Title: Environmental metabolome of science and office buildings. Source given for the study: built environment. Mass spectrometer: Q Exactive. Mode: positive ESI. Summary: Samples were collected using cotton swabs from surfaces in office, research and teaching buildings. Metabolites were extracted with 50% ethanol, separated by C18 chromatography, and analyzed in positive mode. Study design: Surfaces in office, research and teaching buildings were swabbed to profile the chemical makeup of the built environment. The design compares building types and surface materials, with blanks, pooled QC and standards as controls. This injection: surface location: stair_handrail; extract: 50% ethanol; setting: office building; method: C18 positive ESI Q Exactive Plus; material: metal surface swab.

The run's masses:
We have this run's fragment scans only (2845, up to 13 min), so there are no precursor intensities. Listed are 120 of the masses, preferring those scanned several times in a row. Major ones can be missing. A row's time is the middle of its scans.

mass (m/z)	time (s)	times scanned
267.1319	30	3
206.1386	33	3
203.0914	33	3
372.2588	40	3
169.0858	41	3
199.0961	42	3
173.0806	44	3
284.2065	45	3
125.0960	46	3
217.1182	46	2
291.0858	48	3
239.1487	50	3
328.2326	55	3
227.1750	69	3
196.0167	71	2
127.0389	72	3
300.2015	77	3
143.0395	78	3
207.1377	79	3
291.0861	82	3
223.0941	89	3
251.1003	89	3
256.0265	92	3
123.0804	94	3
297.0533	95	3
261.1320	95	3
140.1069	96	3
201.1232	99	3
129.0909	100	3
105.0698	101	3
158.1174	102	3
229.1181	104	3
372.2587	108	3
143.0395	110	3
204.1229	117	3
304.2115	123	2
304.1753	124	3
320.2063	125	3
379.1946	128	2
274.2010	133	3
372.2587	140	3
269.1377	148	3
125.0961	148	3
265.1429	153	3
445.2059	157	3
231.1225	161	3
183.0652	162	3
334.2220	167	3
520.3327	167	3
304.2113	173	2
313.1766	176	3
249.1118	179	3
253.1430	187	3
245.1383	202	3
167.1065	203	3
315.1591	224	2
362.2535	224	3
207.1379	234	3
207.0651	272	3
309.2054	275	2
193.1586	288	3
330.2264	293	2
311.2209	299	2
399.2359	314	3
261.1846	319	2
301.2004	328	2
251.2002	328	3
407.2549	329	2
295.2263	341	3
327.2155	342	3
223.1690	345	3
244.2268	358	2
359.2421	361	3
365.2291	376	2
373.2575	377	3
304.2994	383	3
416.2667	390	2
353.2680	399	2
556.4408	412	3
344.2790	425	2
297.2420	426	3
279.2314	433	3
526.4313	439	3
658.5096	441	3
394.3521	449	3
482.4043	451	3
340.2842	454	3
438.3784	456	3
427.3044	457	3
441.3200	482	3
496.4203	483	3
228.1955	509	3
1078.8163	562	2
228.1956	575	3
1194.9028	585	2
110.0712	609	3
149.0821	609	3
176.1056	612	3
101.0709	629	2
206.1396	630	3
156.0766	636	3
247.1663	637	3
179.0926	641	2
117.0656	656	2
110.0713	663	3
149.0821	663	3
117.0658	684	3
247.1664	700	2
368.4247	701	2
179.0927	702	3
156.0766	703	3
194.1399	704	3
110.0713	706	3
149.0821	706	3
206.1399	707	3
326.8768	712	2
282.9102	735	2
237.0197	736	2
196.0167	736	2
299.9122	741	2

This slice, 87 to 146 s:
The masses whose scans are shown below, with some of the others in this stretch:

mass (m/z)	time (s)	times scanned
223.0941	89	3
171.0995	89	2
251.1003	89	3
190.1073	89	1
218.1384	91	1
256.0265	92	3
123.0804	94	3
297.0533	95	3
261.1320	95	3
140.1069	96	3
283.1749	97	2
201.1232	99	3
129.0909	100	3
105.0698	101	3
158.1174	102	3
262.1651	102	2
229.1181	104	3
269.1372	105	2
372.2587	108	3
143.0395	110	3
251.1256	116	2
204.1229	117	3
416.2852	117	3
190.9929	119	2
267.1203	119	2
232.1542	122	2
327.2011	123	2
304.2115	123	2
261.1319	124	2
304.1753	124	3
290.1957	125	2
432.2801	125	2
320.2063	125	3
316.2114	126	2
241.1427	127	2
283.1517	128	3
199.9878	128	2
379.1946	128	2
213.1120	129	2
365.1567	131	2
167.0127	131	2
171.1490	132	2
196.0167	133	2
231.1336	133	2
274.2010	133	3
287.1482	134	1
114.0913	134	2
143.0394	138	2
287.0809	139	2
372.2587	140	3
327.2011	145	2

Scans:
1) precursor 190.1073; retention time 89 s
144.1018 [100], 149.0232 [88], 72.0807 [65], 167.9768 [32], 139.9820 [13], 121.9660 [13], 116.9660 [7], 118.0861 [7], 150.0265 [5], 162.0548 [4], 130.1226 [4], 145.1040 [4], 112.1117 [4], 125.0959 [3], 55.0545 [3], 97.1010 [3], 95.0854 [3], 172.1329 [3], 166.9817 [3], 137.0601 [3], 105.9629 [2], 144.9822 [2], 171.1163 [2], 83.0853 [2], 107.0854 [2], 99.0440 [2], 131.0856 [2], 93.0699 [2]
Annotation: Composition C8H16NO4+; not identified further. Estimated probability 0.92. Likely class: Carboxylic acids and derivatives.
Peak formulas, by exact mass:
- 144.1018 = C7H14NO2+
- 118.0861 = C5H12NO2+
- 72.0807 = C4H10N+

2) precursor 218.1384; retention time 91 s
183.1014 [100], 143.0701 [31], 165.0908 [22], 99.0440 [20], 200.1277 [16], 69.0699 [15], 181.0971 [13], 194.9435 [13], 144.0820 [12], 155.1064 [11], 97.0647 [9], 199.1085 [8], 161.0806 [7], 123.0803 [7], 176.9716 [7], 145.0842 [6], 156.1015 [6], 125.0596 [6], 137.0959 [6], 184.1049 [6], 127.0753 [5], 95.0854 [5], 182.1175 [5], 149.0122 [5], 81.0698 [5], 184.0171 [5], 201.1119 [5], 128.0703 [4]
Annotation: Composition C10H20NO4+; not identified further. Estimated probability 0.99.
Peak formulas, by exact mass:
- 201.1119 = C10H17O4+
- 200.1277 = C10H18NO3+
- 183.1014 = C10H15O3+
- 182.1175 = C10H16NO2+
- 165.0908 = C10H13O2+
- 161.0806 = C7H13O4+
- 156.1015 = C8H14NO2+
- 155.1064 = C9H15O2+
- 143.0701 = C7H11O3+
- 137.0959 = C9H13O+
- 127.0753 = C7H11O2+
- 125.0596 = C7H9O2+
- 123.0803 = C8H11O+
- 99.0440 = C5H7O2+
- 97.0647 = C6H9O+
- 95.0854 = C7H11+
- 81.0698 = C6H9+
- 69.0699 = C5H9+

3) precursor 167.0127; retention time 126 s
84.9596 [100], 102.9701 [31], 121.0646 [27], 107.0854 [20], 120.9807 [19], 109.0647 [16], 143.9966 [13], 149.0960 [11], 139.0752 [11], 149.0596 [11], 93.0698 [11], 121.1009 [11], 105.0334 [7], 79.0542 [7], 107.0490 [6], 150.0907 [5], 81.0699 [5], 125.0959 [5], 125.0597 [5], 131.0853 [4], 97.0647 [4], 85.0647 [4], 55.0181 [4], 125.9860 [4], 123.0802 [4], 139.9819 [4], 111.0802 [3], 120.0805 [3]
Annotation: Reads as calcium adduct ion (CaC5H7N2O2+). Estimated probability 0.54.

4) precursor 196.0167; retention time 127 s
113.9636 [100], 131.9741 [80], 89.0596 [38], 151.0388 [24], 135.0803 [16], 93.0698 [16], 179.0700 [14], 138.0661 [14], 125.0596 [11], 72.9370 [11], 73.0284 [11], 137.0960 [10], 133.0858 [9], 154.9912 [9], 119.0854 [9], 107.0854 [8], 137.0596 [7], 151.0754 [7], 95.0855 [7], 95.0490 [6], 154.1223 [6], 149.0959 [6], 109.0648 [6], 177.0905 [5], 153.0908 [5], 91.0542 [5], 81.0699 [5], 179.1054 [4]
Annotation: Reads as iron adduct ion (FeC6H10N3O+). Estimated probability 0.52.

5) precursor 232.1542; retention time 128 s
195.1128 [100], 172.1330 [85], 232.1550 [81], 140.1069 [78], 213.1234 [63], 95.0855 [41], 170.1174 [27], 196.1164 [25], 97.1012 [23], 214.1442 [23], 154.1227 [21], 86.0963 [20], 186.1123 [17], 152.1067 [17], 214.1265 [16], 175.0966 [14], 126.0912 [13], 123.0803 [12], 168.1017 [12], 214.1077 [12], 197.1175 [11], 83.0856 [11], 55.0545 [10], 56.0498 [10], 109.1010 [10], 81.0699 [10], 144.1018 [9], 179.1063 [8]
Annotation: Composition C11H22NO4+; not identified further. Estimated probability 0.99.
Peak formulas, by exact mass:
- 232.1550 = C11H22NO4+ precursor
- 214.1442 = C11H20NO3+
- 186.1123 = C9H16NO3+
- 179.1063 = C11H15O2+
- 175.0966 = C8H15O4+
- 172.1330 = C9H18NO2+
- 170.1174 = C9H16NO2+
- 168.1017 = C9H14NO2+
- 154.1227 = C9H16NO+
- 152.1067 = C9H14NO+
- 144.1018 = C7H14NO2+
- 140.1069 = C8H14NO+
- 126.0912 = C7H12NO+
- 123.0803 = C8H11O+
- 109.1010 = C8H13+
- 97.1012 = C7H13+
- 95.0855 = C7H11+
- 86.0963 = C5H12N+
- 83.0856 = C6H11+
- 81.0699 = C6H9+
- 56.0498 = C3H6N+
- 55.0545 = C4H7+

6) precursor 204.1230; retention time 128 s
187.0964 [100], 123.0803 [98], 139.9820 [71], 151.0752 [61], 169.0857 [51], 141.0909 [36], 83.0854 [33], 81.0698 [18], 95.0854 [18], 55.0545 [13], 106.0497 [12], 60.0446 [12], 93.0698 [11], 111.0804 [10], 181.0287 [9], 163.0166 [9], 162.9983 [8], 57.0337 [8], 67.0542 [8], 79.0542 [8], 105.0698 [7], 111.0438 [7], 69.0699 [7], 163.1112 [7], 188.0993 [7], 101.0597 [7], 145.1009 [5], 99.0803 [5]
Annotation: C9H18NO4+; most likely C9H14O4 as [M+NH4]+. No structure assigned. Estimated probability 0.79.
Peak formulas, by exact mass:
- 187.0964 = C9H15O4+
- 169.0857 = C9H13O3+
- 151.0752 = C9H11O2+
- 141.0909 = C8H13O2+
- 123.0803 = C8H11O+
- 111.0804 = C7H11O+
- 111.0438 = C6H7O2+
- 105.0698 = C8H9+
- 101.0597 = C5H9O2+
- 99.0803 = C6H11O+
- 95.0854 = C7H11+
- 93.0698 = C7H9+
- 83.0854 = C6H11+
- 81.0698 = C6H9+
- 79.0542 = C6H7+
- 69.0699 = C5H9+
- 67.0542 = C5H7+
- 57.0337 = C3H5O+
- 55.0545 = C4H7+

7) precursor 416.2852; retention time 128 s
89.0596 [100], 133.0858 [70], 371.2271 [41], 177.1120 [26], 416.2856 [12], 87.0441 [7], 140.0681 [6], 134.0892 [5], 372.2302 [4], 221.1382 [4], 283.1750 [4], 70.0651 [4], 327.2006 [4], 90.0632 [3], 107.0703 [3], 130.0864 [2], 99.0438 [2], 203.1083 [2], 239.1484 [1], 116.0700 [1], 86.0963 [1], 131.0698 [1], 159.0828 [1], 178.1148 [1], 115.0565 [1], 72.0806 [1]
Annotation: C18H42NO9+; most likely C18H38O9 as [M+NH4]+. No structure assigned. Estimated probability 0.84. Likely class: Organooxygen compounds.
Structure candidates for C18H38O9 [M+NH4]+, most likely first:
- 3,6,9,12,15,18,21,24-octaoxahexacosan-1-ol, CCOCCOCCOCCOCCOCCOCCOCCOCCO 0.41
- not listed 0.59
Peak formulas, by exact mass:
- 416.2856 = C18H42NO9+ precursor
- 371.2271 = C16H35O9+
- 177.1120 = C8H17O4+
- 133.0858 = C6H13O3+
- 89.0596 = C4H9O2+
- 87.0441 = C4H7O2+

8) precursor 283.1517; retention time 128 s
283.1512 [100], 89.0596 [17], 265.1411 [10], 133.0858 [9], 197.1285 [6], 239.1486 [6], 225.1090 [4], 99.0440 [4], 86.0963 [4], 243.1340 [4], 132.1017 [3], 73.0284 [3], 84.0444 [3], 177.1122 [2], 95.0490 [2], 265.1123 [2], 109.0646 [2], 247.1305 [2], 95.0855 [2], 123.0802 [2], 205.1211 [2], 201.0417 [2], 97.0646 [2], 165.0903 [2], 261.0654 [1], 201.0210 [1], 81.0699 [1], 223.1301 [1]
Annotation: Losses from the precursor: H2O to 265.1411, 2 H2O to 247.1305. By mass alone: 133.0858 C6H13O3+, 132.1017 C6H14NO2+, 123.0802 C8H11O+, 99.0440 C5H7O2+, 97.0646 C6H9O+, 95.0855 C7H11+, 89.0596 C4H9O2+, 86.0963 C5H12N+, 84.0444 C4H6NO+, 81.0699 C6H9+, 73.0284 C3H5O2+. Often a marker: 133.0858 (polyethylene glycol unit), 89.0596 (polyethylene glycol unit), 86.0963 (leucine or isoleucine immonium); isomers are possible.

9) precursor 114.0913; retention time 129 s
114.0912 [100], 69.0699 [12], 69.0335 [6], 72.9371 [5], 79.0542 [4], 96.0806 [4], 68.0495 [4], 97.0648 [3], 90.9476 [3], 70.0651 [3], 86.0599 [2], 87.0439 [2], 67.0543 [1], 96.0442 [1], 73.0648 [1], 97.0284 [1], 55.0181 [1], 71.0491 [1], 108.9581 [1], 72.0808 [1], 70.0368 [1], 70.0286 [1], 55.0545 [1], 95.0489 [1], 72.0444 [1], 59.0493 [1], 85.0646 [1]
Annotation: C6H12NO+; most likely C6H11NO as [M+H]+. No structure assigned. Estimated probability 0.74.
Structure candidates, most likely first:
- Caprolactam, OC1=NCCCCC1 as [M+H]+ 0.45
- Aminocaproic acid, NCCCCCC(=O)O as [M+H-H2O]+ 0.04
- not listed 0.51
Peak formulas, by exact mass:
- 114.0912 = C6H12NO+ precursor
- 97.0648 = C6H9O+
- 96.0806 = C6H10N+
- 86.0599 = C4H8NO+
- 85.0646 = C5H9O+
- 79.0542 = C6H7+
- 73.0648 = C4H9O+
- 72.0808 = C4H10N+
- 72.0444 = C3H6NO+
- 71.0491 = C4H7O+
- 70.0651 = C4H8N+
- 70.0286 = C3H4NO+
- 69.0699 = C5H9+
- 69.0335 = C4H5O+
- 68.0495 = C4H6N+
- 67.0543 = C5H7+
- 59.0493 = C3H7O+
- 55.0545 = C4H7+
- 55.0181 = C3H3O+

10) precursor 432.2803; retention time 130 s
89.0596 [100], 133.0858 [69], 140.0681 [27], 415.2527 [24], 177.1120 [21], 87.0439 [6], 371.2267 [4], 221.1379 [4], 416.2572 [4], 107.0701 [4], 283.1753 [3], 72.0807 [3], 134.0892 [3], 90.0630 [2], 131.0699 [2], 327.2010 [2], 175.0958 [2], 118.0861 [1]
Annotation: [M+NH4]+ of C18H38O10, probably Nonaethylene glycol, OCCOCCOCCOCCOCCOCCOCCOCCOCCO. Estimated probability 0.87. Likely class: Organooxygen compounds.
Structure candidates for C18H38O10 [M+NH4]+, most likely first:
- Nonaethylene glycol, OCCOCCOCCOCCOCCOCCOCCOCCOCCO 0.87
- not listed 0.13
Peak formulas, by exact mass:
- 415.2527 = C18H39O10+
- 371.2267 = C16H35O9+
- 221.1379 = C10H21O5+
- 177.1120 = C8H17O4+
- 133.0858 = C6H13O3+
- 89.0596 = C4H9O2+
- 87.0439 = C4H7O2+

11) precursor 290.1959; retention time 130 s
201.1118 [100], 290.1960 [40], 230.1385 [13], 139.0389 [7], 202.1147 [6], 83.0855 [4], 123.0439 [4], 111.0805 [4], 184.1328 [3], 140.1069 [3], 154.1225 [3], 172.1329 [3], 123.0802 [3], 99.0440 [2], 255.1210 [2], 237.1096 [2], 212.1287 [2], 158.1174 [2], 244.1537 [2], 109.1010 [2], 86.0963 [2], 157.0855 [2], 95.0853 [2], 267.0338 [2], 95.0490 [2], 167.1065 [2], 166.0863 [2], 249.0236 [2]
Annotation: Best ion formula, uncertain: C14H28NO5+. Estimated probability 0.73.
Peak formulas, by exact mass:
- 290.1960 = C14H28NO5+ precursor
- 230.1385 = C11H20NO4+
- 201.1118 = C10H17O4+
- 139.0389 = C7H7O3+
- 123.0439 = C7H7O2+
- 111.0805 = C7H11O+
- 83.0855 = C6H11+

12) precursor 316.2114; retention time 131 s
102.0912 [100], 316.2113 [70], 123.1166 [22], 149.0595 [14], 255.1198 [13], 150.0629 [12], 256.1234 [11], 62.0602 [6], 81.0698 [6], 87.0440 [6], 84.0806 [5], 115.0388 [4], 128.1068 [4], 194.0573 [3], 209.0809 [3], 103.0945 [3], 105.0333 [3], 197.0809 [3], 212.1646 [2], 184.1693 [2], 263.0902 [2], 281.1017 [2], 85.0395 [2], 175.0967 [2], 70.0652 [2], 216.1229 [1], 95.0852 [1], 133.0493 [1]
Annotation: C16H30NO5+; most likely C16H29NO5 as [M+H]+. No structure assigned. Estimated probability 0.86. Likely class: Fatty Acyls.
Structure candidates for C16H29NO5 [M+H]+, most likely first:
- COC(=O)CCC(=O)OCCN1C(C)(C)CC(O)CC1(C)C 0.19
- COC(=O)CCC(=O)OC1CC(C)(C)N(CCO)C(C)(C)C1 (in silico) 0.06
- not listed 0.75
Peak formulas, by exact mass:
- 316.2113 = C16H30NO5+ precursor
- 149.0595 = C9H9O2+
- 123.1166 = C9H15+
- 102.0912 = C5H12NO+
- 87.0440 = C4H7O2+
- 84.0806 = C5H10N+
- 81.0698 = C6H9+
- 62.0602 = C2H8NO+

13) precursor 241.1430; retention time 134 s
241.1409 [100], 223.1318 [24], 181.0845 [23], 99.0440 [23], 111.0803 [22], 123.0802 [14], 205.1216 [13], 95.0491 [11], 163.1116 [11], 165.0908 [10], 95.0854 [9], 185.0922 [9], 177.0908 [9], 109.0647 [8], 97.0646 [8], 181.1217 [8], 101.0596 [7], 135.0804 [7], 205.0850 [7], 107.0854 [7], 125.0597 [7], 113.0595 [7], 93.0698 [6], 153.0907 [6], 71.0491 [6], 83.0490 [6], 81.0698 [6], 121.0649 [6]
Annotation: Losses from the precursor: H2O to 223.1318, 2 H2O to 205.1216, C2H4O2 to 181.1217, C6H10O4 to 95.0854. By mass alone: 163.1116 C11H15O+, 135.0804 C9H11O+, 125.0597 C7H9O2+, 123.0802 C8H11O+, 121.0649 C8H9O+, 113.0595 C6H9O2+, 111.0803 C7H11O+, 109.0647 C7H9O+, 107.0854 C8H11+, 101.0596 C5H9O2+, 99.0440 C5H7O2+, 97.0646 C6H9O+, 95.0854 C7H11+, 95.0491 C6H7O+, 93.0698 C7H9+, 83.0490 C5H7O+, 81.0698 C6H9+, 71.0491 C4H7O+.

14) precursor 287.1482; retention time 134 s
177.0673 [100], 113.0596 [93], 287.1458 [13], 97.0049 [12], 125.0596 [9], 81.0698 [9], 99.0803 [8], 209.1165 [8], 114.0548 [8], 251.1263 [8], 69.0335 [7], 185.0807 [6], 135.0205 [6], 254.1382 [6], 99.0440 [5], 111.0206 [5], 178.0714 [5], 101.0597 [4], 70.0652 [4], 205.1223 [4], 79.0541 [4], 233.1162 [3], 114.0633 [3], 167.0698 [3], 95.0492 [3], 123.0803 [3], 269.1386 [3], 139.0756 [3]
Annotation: Composition C14H23O6+; not identified further. This ion alone may not settle the call.

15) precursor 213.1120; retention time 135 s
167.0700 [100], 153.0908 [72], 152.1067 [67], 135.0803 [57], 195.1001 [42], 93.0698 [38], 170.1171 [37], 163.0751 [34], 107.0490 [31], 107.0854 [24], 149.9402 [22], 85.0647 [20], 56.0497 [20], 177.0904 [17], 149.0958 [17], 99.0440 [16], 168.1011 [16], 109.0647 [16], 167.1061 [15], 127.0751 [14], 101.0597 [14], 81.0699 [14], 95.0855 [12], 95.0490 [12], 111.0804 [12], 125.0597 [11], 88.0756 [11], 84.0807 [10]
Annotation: Losses from the precursor: 2 H2O to 177.0904, C2H6O to 167.0700, C2H4O2 to 153.0908, CH2O2 + H2O to 149.0958. By mass alone: 152.1067 C9H14NO+, 149.0958 C10H13O+, 135.0803 C9H11O+, 127.0751 C7H11O2+, 125.0597 C7H9O2+, 111.0804 C7H11O+, 109.0647 C7H9O+, 107.0854 C8H11+, 107.0490 C7H7O+, 101.0597 C5H9O2+, 99.0440 C5H7O2+, 95.0855 C7H11+, 95.0490 C6H7O+, 93.0698 C7H9+, 88.0756 C4H10NO+, 85.0647 C5H9O+, 84.0807 C5H10N+, 81.0699 C6H9+, 56.0497 C3H6N+.

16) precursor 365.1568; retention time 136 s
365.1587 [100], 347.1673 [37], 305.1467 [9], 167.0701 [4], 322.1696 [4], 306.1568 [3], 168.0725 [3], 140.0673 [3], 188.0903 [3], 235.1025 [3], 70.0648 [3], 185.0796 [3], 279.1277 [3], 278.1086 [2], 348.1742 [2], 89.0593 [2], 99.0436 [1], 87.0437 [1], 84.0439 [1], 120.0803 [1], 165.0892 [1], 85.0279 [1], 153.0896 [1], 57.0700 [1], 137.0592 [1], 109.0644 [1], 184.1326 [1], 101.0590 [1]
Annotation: Best ion formula, uncertain: C17H26NaO7+. A better scan would help confirm this.

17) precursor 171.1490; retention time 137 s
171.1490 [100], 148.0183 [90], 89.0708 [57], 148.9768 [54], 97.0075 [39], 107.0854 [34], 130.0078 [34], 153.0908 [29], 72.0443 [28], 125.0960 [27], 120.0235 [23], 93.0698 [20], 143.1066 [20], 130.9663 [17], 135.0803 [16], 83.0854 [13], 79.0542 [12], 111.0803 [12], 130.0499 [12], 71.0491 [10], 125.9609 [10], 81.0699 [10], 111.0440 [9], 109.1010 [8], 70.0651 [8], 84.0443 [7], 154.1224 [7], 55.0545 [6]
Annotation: Best ion formula, uncertain: C9H19N2O+. A better scan would help confirm this. Some main peaks are unassigned, so the spectrum may be mixed.

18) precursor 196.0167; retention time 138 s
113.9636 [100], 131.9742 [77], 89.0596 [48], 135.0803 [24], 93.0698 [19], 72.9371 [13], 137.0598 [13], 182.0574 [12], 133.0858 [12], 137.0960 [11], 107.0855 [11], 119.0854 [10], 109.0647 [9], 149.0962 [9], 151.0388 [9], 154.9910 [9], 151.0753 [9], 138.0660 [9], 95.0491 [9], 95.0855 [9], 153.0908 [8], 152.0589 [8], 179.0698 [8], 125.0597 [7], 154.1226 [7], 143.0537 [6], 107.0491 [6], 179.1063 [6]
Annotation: Reads as iron adduct ion (FeC6H10N3O+). Estimated probability 0.52.

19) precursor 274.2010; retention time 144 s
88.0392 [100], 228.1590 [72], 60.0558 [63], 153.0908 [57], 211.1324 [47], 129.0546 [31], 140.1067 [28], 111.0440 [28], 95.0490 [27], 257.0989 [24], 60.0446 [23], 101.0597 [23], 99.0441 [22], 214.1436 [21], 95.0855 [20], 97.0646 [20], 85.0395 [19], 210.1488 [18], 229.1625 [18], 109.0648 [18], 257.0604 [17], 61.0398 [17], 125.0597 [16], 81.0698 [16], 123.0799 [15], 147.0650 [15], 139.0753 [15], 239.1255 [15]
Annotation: Best ion formula, uncertain: C14H28NO4+. Estimated probability 0.51.
Structure candidates for C14H27NO4 [M+H]+, most likely first:
- Ser-C11:0, CCCCCCCCCCC(=O)NC(CO)C(=O)O (in silico) 0.12
- not listed 0.88
Peak formulas, by exact mass:
- 228.1590 = C12H22NO3+
- 214.1436 = C11H20NO3+
- 211.1324 = C12H19O3+
- 210.1488 = C12H20NO2+
- 147.0650 = C6H11O4+
- 140.1067 = C8H14NO+
- 139.0753 = C8H11O2+
- 129.0546 = C6H9O3+
- 125.0597 = C7H9O2+
- 123.0799 = C8H11O+
- 111.0440 = C6H7O2+
- 109.0648 = C7H9O+
- 101.0597 = C5H9O2+
- 99.0441 = C5H7O2+
- 97.0646 = C6H9O+
- 95.0855 = C7H11+
- 95.0490 = C6H7O+
- 88.0392 = C3H6NO2+
- 81.0698 = C6H9+
- 60.0446 = C2H6NO+

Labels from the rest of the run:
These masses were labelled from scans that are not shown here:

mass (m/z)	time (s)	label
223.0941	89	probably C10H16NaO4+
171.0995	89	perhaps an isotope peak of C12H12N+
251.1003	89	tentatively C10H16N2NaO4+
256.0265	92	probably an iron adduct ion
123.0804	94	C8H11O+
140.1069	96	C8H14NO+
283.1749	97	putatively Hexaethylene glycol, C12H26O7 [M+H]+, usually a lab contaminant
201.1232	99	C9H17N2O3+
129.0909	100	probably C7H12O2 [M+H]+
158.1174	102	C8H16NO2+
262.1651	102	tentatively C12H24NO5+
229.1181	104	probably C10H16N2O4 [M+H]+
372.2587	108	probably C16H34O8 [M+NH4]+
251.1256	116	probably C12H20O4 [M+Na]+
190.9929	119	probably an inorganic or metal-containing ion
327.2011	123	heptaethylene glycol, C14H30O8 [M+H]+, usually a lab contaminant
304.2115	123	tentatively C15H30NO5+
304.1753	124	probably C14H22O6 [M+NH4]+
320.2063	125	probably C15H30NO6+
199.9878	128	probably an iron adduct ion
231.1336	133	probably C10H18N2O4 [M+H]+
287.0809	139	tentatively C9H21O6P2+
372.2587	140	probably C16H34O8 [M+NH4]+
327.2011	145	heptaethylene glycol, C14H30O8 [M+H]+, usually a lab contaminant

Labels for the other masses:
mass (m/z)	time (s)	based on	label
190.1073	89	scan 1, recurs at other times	C8H16NO4+ (perhaps background, or a peak's tail)
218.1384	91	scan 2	C10H20NO4+
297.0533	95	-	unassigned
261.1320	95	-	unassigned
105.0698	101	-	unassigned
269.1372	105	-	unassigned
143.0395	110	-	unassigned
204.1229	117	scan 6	probably C9H14O4 [M+NH4]+
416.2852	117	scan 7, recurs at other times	probably C18H38O9 [M+NH4]+ (perhaps background, or a peak's tail)
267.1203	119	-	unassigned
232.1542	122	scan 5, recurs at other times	C11H22NO4+ (perhaps background, or a peak's tail)
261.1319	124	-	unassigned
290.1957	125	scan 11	tentatively C14H28NO5+
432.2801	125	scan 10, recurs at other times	likely Nonaethylene glycol, C18H38O10 [M+NH4]+, usually a lab contaminant (perhaps background, or a peak's tail)
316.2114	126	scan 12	probably C16H29NO5 [M+H]+
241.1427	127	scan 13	unassigned
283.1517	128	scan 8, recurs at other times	unassigned (perhaps background, or a peak's tail)
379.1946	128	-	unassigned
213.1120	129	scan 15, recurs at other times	unassigned (perhaps background, or a peak's tail)
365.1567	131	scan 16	tentatively C17H26NaO7+
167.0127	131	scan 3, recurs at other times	probably a calcium adduct ion (perhaps background, or a peak's tail)
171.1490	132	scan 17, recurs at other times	tentatively C9H19N2O+ (the spectrum may be mixed) (perhaps background, or a peak's tail)
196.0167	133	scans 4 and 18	probably an iron adduct ion
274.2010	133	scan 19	tentatively C14H28NO4+
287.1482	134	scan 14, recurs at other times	probably C14H23O6+ (perhaps background, or a peak's tail)
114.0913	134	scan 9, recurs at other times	probably C6H11NO [M+H]+ (perhaps background, or a peak's tail)
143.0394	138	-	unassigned